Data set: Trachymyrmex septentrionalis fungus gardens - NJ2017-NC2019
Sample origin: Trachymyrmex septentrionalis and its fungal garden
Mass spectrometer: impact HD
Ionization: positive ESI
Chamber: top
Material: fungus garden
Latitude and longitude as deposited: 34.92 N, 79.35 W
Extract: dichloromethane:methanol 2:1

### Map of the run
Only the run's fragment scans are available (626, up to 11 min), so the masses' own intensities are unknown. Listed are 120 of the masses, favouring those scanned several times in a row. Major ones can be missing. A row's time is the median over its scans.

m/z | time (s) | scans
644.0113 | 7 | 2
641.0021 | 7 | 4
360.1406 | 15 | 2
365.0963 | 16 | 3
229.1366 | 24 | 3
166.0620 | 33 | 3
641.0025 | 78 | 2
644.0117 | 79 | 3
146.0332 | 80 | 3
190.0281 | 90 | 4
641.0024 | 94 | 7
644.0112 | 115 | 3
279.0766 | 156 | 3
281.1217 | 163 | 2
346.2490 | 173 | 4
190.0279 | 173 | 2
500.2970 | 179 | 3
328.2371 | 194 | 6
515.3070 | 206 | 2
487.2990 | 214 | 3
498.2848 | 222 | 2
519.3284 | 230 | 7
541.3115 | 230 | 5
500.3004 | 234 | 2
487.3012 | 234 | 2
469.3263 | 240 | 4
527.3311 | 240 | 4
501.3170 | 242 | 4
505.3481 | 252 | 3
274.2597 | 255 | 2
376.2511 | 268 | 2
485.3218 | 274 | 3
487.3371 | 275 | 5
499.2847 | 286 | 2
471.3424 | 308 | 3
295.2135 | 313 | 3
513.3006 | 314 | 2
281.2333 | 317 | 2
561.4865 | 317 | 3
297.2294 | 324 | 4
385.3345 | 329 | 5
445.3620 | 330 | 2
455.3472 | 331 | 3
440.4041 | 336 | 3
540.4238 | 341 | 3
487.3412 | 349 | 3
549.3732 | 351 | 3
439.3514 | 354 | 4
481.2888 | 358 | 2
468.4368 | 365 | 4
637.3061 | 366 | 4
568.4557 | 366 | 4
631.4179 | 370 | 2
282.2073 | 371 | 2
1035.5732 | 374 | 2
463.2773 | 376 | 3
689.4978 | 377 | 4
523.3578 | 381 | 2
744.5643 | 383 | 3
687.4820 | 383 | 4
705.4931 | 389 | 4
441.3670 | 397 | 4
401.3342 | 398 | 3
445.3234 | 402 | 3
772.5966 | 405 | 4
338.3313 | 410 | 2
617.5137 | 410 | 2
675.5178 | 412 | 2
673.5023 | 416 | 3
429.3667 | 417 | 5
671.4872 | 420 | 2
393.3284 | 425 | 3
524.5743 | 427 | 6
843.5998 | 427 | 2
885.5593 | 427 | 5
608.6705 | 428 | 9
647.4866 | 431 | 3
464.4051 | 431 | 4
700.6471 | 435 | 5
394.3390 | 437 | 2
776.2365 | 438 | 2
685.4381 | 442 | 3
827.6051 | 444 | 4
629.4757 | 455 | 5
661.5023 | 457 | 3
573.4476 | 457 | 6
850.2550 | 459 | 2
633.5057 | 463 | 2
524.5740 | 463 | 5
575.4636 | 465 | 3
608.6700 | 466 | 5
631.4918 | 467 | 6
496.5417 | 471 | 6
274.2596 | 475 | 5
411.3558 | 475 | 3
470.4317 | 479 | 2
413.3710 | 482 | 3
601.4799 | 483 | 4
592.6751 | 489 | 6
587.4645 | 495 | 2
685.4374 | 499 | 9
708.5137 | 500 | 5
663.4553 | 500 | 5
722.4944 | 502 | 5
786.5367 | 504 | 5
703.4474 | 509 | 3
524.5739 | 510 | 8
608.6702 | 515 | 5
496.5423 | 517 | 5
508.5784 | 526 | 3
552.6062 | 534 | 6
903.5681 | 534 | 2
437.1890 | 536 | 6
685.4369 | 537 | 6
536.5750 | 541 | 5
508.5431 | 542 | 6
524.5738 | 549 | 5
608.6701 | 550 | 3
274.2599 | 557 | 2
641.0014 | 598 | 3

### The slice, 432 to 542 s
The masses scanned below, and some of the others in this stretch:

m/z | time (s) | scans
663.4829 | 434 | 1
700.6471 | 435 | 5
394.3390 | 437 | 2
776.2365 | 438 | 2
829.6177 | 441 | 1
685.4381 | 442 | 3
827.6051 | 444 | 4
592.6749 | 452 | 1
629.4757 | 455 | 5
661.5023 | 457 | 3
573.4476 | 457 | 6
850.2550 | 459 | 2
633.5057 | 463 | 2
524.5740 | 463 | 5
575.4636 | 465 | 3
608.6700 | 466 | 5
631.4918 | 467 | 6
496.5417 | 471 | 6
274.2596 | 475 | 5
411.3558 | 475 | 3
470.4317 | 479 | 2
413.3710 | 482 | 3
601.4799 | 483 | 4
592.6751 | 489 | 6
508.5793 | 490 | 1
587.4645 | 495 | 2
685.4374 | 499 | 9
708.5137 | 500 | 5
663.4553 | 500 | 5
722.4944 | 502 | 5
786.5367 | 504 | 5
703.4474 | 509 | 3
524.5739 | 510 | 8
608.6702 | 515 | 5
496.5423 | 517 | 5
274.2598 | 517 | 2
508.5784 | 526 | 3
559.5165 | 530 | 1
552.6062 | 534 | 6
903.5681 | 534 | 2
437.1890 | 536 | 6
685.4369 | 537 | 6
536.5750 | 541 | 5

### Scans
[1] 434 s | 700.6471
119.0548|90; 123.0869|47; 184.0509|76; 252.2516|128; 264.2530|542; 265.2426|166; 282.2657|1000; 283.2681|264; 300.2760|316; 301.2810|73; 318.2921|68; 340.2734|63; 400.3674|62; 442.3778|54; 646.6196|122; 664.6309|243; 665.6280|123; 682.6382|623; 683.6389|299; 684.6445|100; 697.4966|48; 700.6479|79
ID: Best ion formula, uncertain: C42H86NO6+. This scan alone may not settle the call. Some main peaks are unassigned, so the spectrum may be mixed.

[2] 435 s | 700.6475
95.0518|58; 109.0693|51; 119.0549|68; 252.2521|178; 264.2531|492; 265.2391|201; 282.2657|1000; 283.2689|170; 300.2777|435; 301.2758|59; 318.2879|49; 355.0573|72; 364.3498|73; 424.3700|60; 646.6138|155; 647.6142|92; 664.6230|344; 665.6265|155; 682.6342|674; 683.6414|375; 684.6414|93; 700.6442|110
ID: Best ion formula, uncertain: C42H86NO6+. This scan alone may not settle the call. Some main peaks are unassigned, so the spectrum may be mixed.

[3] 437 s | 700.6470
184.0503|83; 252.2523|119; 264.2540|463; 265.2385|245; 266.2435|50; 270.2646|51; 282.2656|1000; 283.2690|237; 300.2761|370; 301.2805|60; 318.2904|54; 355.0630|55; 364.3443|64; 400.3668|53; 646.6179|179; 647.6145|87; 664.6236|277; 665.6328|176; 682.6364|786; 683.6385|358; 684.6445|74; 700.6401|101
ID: Best ion formula, uncertain: C42H86NO6+. This scan alone may not settle the call. Some main peaks are unassigned, so the spectrum may be mixed.

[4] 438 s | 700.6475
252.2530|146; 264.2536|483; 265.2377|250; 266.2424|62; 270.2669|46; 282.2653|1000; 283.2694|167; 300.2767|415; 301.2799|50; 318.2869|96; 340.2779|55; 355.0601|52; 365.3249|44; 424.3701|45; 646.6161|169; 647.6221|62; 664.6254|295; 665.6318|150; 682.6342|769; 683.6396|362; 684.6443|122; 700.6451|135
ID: Best ion formula, uncertain: C42H86NO6+. This scan alone may not settle the call.

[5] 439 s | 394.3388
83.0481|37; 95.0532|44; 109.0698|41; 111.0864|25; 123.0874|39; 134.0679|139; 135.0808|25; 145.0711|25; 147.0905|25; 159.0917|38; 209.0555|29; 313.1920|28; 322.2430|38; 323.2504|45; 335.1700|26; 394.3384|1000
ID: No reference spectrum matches. Formula: undetermined. Low-mass fragments fit 159.0917 C10H11N2+, 135.0808 C9H11O+.

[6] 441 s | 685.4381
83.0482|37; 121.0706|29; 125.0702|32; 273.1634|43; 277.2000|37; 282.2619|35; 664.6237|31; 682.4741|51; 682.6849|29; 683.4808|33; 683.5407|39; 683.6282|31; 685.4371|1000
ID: Ion formula C42H63NaO4P+; adduct and structure open. Another ion of the same compound would help confirm this.

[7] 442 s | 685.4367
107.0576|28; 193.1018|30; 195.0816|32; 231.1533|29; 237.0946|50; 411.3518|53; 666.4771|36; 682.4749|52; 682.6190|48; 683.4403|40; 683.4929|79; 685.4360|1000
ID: Ion formula C42H63NaO4P+; adduct and structure open. Another ion of the same compound would help confirm this.

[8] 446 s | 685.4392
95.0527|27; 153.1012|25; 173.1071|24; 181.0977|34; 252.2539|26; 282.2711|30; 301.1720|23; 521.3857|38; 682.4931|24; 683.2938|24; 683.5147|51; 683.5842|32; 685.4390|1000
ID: Best ion formula, uncertain: C42H63NaO4P+. Another ion of the same compound would help confirm this.

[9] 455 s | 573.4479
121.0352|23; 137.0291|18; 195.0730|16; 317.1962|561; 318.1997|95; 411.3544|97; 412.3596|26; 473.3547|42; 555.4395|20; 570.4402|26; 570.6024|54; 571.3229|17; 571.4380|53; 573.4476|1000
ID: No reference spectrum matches. Ranked ion formulas (unconfirmed): C31H61N2O7+, score 0.43.

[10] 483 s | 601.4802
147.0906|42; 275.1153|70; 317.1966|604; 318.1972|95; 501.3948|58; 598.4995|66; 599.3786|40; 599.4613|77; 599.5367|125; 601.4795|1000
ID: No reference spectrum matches. Ranked ion formulas (unconfirmed): C33H65N2O7+, score 0.56. If C33H65N2O7+: assigned ions: 501.3948 C32H53O4+, 317.1966 C16H29O6+.

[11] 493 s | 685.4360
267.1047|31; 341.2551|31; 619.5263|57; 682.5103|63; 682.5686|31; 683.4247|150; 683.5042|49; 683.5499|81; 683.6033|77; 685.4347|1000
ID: Ion formula C42H63NaO4P+; adduct and structure open. Another ion of the same compound would help confirm this.

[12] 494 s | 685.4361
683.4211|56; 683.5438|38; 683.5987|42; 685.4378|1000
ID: Ion formula C42H63NaO4P+; adduct and structure open. Another ion of the same compound would help confirm this.

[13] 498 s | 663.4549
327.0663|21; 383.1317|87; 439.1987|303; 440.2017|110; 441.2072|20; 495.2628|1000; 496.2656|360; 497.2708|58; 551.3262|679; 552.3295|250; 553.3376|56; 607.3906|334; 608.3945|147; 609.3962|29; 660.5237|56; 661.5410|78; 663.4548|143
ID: Ion formula C42H64O4P+; adduct and structure open. This scan alone may not settle the call.

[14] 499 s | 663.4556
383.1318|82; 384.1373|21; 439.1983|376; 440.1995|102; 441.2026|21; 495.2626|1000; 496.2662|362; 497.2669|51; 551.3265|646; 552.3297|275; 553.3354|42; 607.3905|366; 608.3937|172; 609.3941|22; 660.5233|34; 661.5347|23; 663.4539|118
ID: Ion formula C42H64O4P+; adduct and structure open. This scan alone may not settle the call.

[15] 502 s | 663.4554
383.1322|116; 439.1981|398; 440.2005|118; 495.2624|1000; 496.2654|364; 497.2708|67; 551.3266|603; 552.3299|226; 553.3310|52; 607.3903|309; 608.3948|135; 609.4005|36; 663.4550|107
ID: Ion formula C42H64O4P+; adduct and structure open. This scan alone may not settle the call.

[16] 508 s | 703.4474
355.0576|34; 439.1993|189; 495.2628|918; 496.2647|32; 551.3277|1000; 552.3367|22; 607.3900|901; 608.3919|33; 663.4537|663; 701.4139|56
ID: Best ion formula, uncertain: C42H65NaO5P+.
Fragment ions: 495.2628: C28H41NaO4P+; 663.4537: C42H64O4P+ (loss of HNaO)

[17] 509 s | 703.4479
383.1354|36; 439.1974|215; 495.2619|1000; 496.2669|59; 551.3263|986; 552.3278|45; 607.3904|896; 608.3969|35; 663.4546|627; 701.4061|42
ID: Best ion formula, uncertain: C42H65NaO5P+.
Fragment ions: 551.3263: C32H49NaO4P+ (loss of C10H16O); 663.4546: C42H64O4P+ (loss of HNaO)

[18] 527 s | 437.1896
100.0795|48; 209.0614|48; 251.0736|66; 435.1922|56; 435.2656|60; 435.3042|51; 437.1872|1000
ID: Best ion formula, uncertain: C25H29N2O3S+. This scan alone may not settle the call.

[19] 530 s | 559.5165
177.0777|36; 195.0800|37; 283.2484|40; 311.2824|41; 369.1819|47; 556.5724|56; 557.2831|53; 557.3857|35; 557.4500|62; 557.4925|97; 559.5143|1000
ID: Likely inorganic or metal-containing ion. This scan alone may not settle the call.

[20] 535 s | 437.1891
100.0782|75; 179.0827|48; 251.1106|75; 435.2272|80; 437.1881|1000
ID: Best ion formula, uncertain: C25H29N2O3S+. This scan alone may not settle the call.

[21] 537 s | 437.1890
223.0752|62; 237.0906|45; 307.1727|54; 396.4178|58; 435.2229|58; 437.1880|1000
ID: Best ion formula, uncertain: C25H29N2O3S+. This scan alone may not settle the call.

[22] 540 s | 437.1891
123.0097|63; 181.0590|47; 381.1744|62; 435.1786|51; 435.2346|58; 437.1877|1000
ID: Best ion formula, uncertain: C25H29N2O3S+. This scan alone may not settle the call.

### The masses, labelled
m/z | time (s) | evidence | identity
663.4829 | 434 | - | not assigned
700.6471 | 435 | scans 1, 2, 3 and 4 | tentatively C42H86NO6+ (the spectrum may be mixed)
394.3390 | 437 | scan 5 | not assigned
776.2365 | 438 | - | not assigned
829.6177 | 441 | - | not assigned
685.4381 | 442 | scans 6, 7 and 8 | probably C42H63NaO4P+
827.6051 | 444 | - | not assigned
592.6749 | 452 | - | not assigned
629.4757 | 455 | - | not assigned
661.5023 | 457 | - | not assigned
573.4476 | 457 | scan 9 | not assigned
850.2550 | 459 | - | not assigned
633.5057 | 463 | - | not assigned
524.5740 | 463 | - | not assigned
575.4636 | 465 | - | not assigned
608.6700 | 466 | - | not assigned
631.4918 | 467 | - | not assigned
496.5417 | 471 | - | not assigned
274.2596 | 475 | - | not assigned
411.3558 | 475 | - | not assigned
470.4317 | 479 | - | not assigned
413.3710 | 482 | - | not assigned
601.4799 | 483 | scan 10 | not assigned
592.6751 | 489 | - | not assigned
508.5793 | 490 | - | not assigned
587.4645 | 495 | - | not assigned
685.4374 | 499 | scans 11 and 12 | probably C42H63NaO4P+
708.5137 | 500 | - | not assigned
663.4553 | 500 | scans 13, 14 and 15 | probably C42H64O4P+
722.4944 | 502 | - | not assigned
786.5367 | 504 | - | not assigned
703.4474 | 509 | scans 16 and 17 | tentatively C42H65NaO5P+
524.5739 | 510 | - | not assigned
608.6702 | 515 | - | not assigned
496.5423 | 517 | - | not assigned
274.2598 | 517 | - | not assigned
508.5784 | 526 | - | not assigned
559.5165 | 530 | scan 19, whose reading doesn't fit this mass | not assigned
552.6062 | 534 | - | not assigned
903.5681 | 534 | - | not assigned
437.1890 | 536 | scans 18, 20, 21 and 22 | tentatively C25H29N2O3S+
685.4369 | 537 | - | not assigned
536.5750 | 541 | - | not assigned